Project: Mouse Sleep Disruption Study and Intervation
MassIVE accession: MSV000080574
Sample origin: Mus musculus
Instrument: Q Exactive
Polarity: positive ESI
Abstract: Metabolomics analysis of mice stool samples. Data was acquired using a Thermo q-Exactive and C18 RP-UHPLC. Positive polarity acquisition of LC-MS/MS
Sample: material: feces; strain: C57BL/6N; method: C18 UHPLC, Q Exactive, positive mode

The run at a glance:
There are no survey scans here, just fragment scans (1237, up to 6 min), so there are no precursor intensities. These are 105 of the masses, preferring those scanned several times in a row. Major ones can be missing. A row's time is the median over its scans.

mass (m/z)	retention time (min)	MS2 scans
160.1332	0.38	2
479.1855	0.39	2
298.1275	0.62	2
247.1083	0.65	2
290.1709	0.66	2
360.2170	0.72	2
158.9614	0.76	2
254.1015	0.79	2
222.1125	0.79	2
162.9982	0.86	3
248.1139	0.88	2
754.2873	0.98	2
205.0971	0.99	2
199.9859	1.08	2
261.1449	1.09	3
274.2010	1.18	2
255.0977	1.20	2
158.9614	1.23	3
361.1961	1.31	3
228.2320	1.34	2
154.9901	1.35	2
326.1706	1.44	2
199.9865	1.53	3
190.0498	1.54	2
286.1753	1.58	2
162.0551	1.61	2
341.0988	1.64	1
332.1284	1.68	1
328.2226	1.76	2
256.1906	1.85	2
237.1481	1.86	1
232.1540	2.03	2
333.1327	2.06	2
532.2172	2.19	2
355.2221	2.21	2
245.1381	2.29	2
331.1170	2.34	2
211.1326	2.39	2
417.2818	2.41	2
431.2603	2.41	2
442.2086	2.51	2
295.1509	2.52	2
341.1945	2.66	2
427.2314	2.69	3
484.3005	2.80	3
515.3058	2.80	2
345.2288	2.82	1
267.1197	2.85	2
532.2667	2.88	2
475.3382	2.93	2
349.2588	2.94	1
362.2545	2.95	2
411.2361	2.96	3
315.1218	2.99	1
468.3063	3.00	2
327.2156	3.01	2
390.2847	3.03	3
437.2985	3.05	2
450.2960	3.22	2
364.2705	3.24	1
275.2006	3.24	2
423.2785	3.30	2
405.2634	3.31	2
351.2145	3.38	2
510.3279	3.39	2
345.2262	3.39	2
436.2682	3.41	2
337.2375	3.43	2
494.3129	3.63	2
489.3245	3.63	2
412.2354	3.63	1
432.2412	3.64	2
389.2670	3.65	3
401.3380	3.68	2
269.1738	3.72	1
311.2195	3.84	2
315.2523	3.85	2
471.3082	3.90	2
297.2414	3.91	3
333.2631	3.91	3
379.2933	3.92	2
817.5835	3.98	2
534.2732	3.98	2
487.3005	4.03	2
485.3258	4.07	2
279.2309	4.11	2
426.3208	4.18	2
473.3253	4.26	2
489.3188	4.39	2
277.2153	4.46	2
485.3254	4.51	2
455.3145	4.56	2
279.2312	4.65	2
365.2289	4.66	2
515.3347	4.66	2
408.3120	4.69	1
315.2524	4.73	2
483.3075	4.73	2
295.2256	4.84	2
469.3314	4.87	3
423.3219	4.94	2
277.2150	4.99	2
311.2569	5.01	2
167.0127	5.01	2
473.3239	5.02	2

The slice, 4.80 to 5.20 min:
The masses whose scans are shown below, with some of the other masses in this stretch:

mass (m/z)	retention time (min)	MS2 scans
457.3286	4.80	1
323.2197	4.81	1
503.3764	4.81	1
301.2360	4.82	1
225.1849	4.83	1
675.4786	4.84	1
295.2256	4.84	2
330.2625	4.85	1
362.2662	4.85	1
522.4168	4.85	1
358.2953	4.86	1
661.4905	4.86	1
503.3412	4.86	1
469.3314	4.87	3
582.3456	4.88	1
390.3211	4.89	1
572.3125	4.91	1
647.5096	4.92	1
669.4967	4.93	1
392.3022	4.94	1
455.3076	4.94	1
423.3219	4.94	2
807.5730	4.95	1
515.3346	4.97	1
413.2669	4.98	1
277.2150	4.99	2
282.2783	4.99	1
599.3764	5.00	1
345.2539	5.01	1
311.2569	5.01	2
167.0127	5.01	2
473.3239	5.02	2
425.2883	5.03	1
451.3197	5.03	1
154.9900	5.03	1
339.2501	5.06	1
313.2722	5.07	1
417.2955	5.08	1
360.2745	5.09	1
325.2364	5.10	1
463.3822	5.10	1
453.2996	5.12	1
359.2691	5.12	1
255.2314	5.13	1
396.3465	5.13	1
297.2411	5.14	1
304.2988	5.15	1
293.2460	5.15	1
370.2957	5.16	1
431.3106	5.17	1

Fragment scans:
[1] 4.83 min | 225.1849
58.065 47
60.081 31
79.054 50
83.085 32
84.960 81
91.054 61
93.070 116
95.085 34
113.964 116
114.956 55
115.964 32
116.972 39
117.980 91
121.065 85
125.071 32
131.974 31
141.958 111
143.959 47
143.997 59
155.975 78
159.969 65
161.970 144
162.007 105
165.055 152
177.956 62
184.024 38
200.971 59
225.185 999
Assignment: C14H25O2+; most likely C14H24O2 as [M+H]+. No structure assigned.

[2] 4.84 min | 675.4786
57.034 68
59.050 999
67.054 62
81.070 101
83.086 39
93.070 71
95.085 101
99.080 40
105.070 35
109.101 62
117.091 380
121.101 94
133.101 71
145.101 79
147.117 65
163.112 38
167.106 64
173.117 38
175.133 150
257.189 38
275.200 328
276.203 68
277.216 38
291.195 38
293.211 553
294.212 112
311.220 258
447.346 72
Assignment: C38H68NaO8+; most likely C19H34O4 as [2M+Na]+. No structure assigned. Likely class: Fatty Acyls. Another ion of the same compound would help confirm this.
Peaks: 57.034 C3H5O+ | 59.050 C3H7O+ | 67.054 C5H7+ | 81.070 C6H9+ | 93.070 C7H9+ | 95.085 C7H11+ | 109.101 C8H13+ | 117.091 C6H13O2+ | 145.101 C11H13+ | 147.117 C11H15+ | 167.106 C10H15O2+ | 175.133 C9H19O3+

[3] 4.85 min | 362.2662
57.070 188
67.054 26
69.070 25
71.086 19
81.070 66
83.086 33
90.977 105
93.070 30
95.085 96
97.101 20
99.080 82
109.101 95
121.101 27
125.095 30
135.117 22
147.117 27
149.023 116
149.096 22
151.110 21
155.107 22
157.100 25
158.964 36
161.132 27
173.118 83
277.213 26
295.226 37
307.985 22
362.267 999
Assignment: C20H37NNaO3+; most likely C20H37NO3 as [M+Na]+. No structure assigned.
Peaks: 57.070 C4H9+ | 67.054 C5H7+ | 69.070 C5H9+ | 71.086 C5H11+ | 81.070 C6H9+ | 83.086 C6H11+ | 93.070 C7H9+ | 95.085 C7H11+ | 97.101 C7H13+ | 99.080 C6H11O+ | 109.101 C8H13+ | 125.095 C8H13O+ | 135.117 C10H15+ | 147.117 C11H15+ | 149.096 C10H13O+ | 151.110 C8H16NaO+ | 155.107 C9H15O2+ | 157.100 C12H13+ | 161.132 C12H17+ | 173.118 C9H17O3+ | 277.213 C16H30NaO2+ | 362.267 precursor

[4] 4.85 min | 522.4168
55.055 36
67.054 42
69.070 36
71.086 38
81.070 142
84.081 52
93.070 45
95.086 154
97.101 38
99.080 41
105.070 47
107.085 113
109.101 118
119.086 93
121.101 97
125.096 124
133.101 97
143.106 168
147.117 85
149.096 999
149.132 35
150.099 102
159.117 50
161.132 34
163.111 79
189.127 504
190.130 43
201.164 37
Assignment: Formula candidates: C31H56NO5+, score 0.42. Small ions: 147.117 C11H15+, 119.086 C9H11+, 109.101 C8H13+, 107.085 C8H11+, 95.086 C7H11+, 84.081 C5H10N+, 81.070 C6H9+.

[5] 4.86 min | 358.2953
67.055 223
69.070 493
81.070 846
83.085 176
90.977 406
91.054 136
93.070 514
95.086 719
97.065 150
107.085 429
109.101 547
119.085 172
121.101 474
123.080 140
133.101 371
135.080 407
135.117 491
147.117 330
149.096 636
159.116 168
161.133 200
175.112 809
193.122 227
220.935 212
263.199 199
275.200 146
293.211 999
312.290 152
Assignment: Best ion formula, uncertain: C20H40NO4+.
Peaks: 67.055 C5H7+ | 69.070 C5H9+ | 81.070 C6H9+ | 83.085 C6H11+ | 91.054 C7H7+ | 93.070 C7H9+ | 95.086 C7H11+ | 97.065 C6H9O+ | 107.085 C8H11+ | 109.101 C8H13+ | 119.085 C9H11+ | 123.080 C8H11O+ | 135.080 C9H11O+ | 135.117 C10H15+ | 147.117 C11H15+ | 149.096 C10H13O+ | 159.116 C12H15+ | 161.133 C12H17+ | 175.112 C12H15O+ | 193.122 C12H17O2+ | 263.199 C17H27O2+ | 312.290 C19H38NO2+

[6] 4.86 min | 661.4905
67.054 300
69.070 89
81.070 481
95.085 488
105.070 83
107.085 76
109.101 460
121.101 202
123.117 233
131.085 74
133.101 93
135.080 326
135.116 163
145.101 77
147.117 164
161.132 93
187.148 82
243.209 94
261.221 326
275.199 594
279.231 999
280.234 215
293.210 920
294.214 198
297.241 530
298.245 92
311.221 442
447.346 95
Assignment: Small ions: 161.132 C12H17+, 147.117 C11H15+, 145.101 C11H13+, 135.116 C10H15+, 131.085 C10H11+, 123.117 C9H15+, 109.101 C8H13+, 107.085 C8H11+, 105.070 C8H9+, 95.085 C7H11+, 81.070 C6H9+, 69.070 C5H9+, 67.054 C5H7+.

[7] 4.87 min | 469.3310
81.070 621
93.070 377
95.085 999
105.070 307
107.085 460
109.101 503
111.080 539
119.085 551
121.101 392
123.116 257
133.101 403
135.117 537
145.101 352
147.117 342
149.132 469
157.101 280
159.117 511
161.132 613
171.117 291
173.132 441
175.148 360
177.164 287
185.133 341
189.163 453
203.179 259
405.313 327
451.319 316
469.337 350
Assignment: Composition C30H45O4+; not identified further. A better scan would help confirm this.
Peaks: 81.070 C6H9+ | 93.070 C7H9+ | 95.085 C7H11+ | 105.070 C8H9+ | 107.085 C8H11+ | 109.101 C8H13+ | 111.080 C7H11O+ | 119.085 C9H11+ | 123.116 C9H15+ | 135.117 C10H15+ | 145.101 C11H13+ | 147.117 C11H15+ | 149.132 C11H17+ | 157.101 C12H13+ | 159.117 C12H15+ | 161.132 C12H17+ | 171.117 C13H15+ | 173.132 C13H17+ | 175.148 C13H19+ | 177.164 C13H21+ | 185.133 C14H17+ | 189.163 C14H21+ | 203.179 C15H23+ | 405.313 C29H41O+ | 451.319 C30H43O3+

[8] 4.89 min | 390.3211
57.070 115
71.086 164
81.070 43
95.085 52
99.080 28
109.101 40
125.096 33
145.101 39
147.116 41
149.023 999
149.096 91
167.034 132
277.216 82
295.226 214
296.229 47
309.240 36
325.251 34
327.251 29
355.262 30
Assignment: Composition C21H44NO5+; not identified further. A better scan would help confirm this.

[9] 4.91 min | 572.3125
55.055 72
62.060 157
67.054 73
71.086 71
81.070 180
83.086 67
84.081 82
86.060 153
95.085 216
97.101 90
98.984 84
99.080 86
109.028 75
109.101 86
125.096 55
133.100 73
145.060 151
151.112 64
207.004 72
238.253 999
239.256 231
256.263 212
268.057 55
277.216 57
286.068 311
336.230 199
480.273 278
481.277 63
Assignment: Small ions: 109.101 C8H13+, 97.101 C7H13+, 95.085 C7H11+, 86.060 C4H8NO+, 84.081 C5H10N+, 83.086 C6H11+, 81.070 C6H9+, 71.086 C5H11+, 67.054 C5H7+, 62.060 C2H8NO+, 55.055 C4H7+.

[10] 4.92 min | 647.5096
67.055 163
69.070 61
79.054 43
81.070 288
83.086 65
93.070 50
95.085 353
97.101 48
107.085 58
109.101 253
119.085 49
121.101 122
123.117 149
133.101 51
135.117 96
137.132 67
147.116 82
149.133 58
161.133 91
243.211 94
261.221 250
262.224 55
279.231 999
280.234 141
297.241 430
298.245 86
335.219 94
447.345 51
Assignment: Best ion formula, uncertain: C36H71O9+. Another ion of the same compound would help confirm this.
Peaks: 67.055 C5H7+ | 69.070 C5H9+ | 79.054 C6H7+ | 81.070 C6H9+ | 83.086 C6H11+ | 93.070 C7H9+ | 95.085 C7H11+ | 97.101 C7H13+ | 107.085 C8H11+ | 109.101 C8H13+ | 119.085 C9H11+ | 123.117 C9H15+ | 135.117 C10H15+ | 137.132 C10H17+ | 147.116 C11H15+ | 149.133 C11H17+ | 161.133 C12H17+ | 243.211 C18H27+ | 261.221 C18H29O+ | 279.231 C18H31O2+ | 297.241 C18H33O3+

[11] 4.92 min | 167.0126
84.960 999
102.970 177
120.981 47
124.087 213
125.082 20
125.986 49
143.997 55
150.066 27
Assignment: Likely calcium adduct ion: CaC5H7N2O2+.

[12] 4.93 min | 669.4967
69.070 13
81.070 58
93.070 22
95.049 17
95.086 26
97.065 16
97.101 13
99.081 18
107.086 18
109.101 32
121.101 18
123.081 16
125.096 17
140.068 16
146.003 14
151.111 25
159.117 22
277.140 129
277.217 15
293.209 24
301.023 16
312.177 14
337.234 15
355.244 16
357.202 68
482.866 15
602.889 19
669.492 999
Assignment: Small ions: 159.117 C12H15+, 109.101 C8H13+, 107.086 C8H11+, 97.101 C7H13+, 95.086 C7H11+, 93.070 C7H9+, 81.070 C6H9+, 69.070 C5H9+.

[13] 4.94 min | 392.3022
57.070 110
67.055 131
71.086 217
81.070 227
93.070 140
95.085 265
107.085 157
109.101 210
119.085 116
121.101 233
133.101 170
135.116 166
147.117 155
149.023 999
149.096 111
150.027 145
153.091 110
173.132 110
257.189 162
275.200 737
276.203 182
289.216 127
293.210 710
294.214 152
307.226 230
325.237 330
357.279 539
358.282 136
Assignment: C20H42NO6+; most likely C20H38O6 as [M+NH4]+. No structure assigned.
Ranked candidates for C20H38O6 [M+NH4]+: 0.10 COC(CCCCCCCC(=O)O)C(CCCCCCCC(=O)O)OC (in silico) | 0.03 Dimethyl (+/-)-phloionate, COC(=O)CCCCCCCC(O)C(O)CCCCCCCC(=O)OC | 0.87 not listed
Peaks: 57.070 C4H9+ | 67.055 C5H7+ | 71.086 C5H11+ | 81.070 C6H9+ | 93.070 C7H9+ | 95.085 C7H11+ | 107.085 C8H11+ | 109.101 C8H13+ | 119.085 C9H11+ | 135.116 C10H15+ | 147.117 C11H15+ | 149.096 C10H13O+ | 153.091 C9H13O2+ | 173.132 C13H17+ | 275.200 C18H27O2+ | 289.216 C19H29O2+ | 293.210 C18H29O3+ | 307.226 C19H31O3+ | 325.237 C19H33O4+

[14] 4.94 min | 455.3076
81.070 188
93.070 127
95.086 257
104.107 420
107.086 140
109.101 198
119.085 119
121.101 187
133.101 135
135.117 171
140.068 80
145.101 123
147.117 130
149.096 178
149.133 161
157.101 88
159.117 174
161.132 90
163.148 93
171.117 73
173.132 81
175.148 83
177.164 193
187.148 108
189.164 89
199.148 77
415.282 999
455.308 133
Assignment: Small ions: 173.132 C13H17+, 171.117 C13H15+, 163.148 C12H19+, 161.132 C12H17+, 159.117 C12H15+, 157.101 C12H13+, 149.133 C11H17+, 147.117 C11H15+, 145.101 C11H13+, 135.117 C10H15+, 119.085 C9H11+, 109.101 C8H13+, 107.086 C8H11+, 104.107 C5H14NO+, 95.086 C7H11+, 93.070 C7H9+, 81.070 C6H9+. Possible markers: 104.107 (choline).

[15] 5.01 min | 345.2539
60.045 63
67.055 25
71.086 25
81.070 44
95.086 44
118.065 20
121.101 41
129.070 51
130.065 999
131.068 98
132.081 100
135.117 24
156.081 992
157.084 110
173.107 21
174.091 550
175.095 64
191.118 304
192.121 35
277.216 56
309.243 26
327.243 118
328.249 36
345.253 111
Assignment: C21H33N2O2+; most likely C21H32N2O2 as [M+H]+. No structure assigned. Likely class: Indoles and derivatives.
Ranked candidates for C21H32N2O2 [M+H]+: 0.21 CCCCCCCCCC(=O)NC(CO)Cc1c[nH]c2ccccc12 (in silico) | 0.79 not listed
Peaks: 60.045 C2H6NO+ | 81.070 C6H9+ | 95.086 C7H11+ | 129.070 C10H9+ | 130.065 C9H8N+ | 132.081 C9H10N+ | 156.081 C11H10N+ | 174.091 C11H12NO+ | 191.118 C11H15N2O+ | 277.216 C18H29O2+ | 327.243 C21H31N2O+ | 345.253 precursor

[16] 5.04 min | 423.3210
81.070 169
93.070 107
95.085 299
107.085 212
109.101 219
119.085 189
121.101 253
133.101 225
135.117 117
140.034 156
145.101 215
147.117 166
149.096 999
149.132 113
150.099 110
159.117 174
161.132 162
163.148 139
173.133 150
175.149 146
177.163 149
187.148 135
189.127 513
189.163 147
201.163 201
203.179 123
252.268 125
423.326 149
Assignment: Ion C24H43N2O4+; neutral C24H42N2O4, RDBE 5; structure open.
Peaks: 81.070 C6H9+ | 93.070 C7H9+ | 95.085 C7H11+ | 107.085 C8H11+ | 109.101 C8H13+ | 119.085 C9H11+ | 135.117 C10H15+ | 140.034 C6H6NO3+ | 145.101 C11H13+ | 147.117 C11H15+ | 149.096 C10H13O+ | 149.132 C11H17+ | 159.117 C12H15+ | 161.132 C12H17+ | 163.148 C12H19+ | 173.133 C13H17+ | 175.149 C13H19+ | 177.163 C13H21+ | 187.148 C14H19+ | 189.127 C13H17O+ | 189.163 C14H21+ | 201.163 C15H21+ | 203.179 C15H23+ | 252.268 C17H34N+ | 423.326 precursor

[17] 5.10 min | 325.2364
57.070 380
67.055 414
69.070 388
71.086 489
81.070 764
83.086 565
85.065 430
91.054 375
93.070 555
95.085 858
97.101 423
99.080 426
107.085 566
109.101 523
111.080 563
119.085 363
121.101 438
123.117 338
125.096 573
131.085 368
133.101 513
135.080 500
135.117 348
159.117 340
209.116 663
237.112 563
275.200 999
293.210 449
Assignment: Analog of FA 18:3;O; mass difference +30.0106, +CH2O. That gives C19H32O4 ([M+H]+). The formula is firmer than the structure.
Peaks: 57.070 C4H9+ | 67.055 C5H7+ | 69.070 C5H9+ | 71.086 C5H11+ | 81.070 C6H9+ | 83.086 C6H11+ | 85.065 C5H9O+ | 91.054 C7H7+ | 93.070 C7H9+ | 95.085 C7H11+ | 97.101 C7H13+ | 99.080 C6H11O+ | 107.085 C8H11+ | 109.101 C8H13+ | 111.080 C7H11O+ | 119.085 C9H11+ | 123.117 C9H15+ | 125.096 C8H13O+ | 131.085 C10H11+ | 135.080 C9H11O+ | 135.117 C10H15+ | 159.117 C12H15+

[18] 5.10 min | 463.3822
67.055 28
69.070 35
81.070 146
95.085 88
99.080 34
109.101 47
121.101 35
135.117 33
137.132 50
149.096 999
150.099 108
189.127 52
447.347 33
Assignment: C29H51O4+; most likely C29H50O4 as [M+H]+. No structure assigned.
Peaks: 81.070 C6H9+ | 95.085 C7H11+ | 109.101 C8H13+ | 137.132 C10H17+ | 149.096 C10H13O+ | 189.127 C13H17O+

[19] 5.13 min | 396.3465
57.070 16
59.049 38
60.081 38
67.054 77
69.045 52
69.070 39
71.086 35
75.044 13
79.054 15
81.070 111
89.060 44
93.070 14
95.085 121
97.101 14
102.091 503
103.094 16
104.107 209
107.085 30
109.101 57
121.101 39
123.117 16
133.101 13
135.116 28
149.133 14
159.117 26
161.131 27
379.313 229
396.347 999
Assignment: Composition C24H46NO3+; not identified further.
Peaks: 59.049 C3H7O+ | 60.081 C3H10N+ | 67.054 C5H7+ | 69.070 C5H9+ | 71.086 C5H11+ | 81.070 C6H9+ | 95.085 C7H11+ | 102.091 C5H12NO+ | 104.107 C5H14NO+ | 107.085 C8H11+ | 109.101 C8H13+ | 135.116 C10H15+ | 159.117 C12H15+ | 161.131 C12H17+ | 396.347 precursor

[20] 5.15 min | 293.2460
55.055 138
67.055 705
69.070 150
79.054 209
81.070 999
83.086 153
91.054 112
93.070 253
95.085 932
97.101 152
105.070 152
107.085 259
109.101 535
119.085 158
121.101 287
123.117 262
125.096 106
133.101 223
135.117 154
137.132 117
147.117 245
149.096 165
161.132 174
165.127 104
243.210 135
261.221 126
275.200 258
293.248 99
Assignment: Composition C19H33O2+; not identified further. Another ion of the same compound would help confirm this.
Peaks: 55.055 C4H7+ | 67.055 C5H7+ | 69.070 C5H9+ | 79.054 C6H7+ | 81.070 C6H9+ | 83.086 C6H11+ | 91.054 C7H7+ | 93.070 C7H9+ | 95.085 C7H11+ | 97.101 C7H13+ | 105.070 C8H9+ | 107.085 C8H11+ | 109.101 C8H13+ | 119.085 C9H11+ | 123.117 C9H15+ | 125.096 C8H13O+ | 135.117 C10H15+ | 137.132 C10H17+ | 147.117 C11H15+ | 149.096 C10H13O+ | 161.132 C12H17+ | 165.127 C11H17O+ | 243.210 C18H27+ | 261.221 C18H29O+ | 293.248 precursor

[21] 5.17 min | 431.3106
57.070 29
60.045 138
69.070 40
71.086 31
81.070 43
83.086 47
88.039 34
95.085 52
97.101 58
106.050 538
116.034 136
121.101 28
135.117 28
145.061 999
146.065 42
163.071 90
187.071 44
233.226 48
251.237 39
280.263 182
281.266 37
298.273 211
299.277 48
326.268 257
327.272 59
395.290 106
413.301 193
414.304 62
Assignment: C22H43N2O6+; most likely C22H42N2O6 as [M+H]+. No structure assigned. Likely class: Carboxylic acids and derivatives.
Peaks: 60.045 C2H6NO+ | 69.070 C5H9+ | 81.070 C6H9+ | 83.086 C6H11+ | 95.085 C7H11+ | 97.101 C7H13+ | 106.050 C3H8NO3+ | 116.034 C4H6NO3+ | 145.061 C5H9N2O3+ | 163.071 C5H11N2O4+ | 187.071 C7H11N2O4+ | 233.226 C17H29+ | 280.263 C18H34NO+ | 298.273 C18H36NO2+ | 326.268 C19H36NO3+ | 395.290 C22H39N2O4+ | 413.301 C22H41N2O5+

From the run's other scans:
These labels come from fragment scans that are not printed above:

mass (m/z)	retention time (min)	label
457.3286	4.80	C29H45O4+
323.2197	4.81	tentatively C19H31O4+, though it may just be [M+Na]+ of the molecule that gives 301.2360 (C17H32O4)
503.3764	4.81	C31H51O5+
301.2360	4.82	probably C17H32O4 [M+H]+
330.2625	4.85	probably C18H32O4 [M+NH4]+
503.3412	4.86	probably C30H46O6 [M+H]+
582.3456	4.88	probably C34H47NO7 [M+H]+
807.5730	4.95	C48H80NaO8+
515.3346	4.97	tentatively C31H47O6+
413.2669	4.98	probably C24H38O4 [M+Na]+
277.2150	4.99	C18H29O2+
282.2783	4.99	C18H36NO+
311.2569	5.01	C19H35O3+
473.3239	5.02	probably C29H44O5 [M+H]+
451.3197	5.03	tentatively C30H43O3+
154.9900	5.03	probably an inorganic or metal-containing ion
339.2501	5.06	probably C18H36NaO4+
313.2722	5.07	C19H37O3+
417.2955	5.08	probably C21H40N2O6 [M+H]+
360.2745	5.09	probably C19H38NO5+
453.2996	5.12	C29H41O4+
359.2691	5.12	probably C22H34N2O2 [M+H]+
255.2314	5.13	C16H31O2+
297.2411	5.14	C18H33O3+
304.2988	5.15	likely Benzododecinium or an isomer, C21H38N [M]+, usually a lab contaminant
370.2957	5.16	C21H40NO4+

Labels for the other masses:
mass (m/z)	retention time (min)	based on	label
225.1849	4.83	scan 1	probably C14H24O2 [M+H]+
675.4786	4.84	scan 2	probably C19H34O4 [2M+Na]+
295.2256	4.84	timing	probably [M+H-H2O]+ of the molecule that gives 330.2625 (C18H32O4)
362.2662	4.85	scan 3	probably C20H37NO3 [M+Na]+
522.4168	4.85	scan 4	unassigned
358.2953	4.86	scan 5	tentatively C20H40NO4+
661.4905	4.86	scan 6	unassigned
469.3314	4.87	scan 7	probably C30H45O4+
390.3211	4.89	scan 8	probably C21H44NO5+
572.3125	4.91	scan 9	unassigned
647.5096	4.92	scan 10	tentatively C36H71O9+
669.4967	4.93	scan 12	unassigned
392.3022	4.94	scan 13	probably C20H38O6 [M+NH4]+
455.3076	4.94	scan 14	unassigned
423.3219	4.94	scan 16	C24H43N2O4+
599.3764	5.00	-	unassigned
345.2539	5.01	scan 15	probably C21H32N2O2 [M+H]+
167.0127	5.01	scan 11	probably a calcium adduct ion
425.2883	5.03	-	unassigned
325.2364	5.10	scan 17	probably C19H32O4 [M+H]+
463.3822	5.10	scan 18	probably C29H50O4 [M+H]+
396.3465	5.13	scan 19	C24H46NO3+
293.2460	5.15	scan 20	probably C19H33O2+
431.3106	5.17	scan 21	probably C22H42N2O6 [M+H]+

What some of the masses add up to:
- At 4.85 min, 2 masses probably come from one molecule, C18H32O4: 330.2625 [M+NH4]+ and 295.2256 [M+H-H2O]+.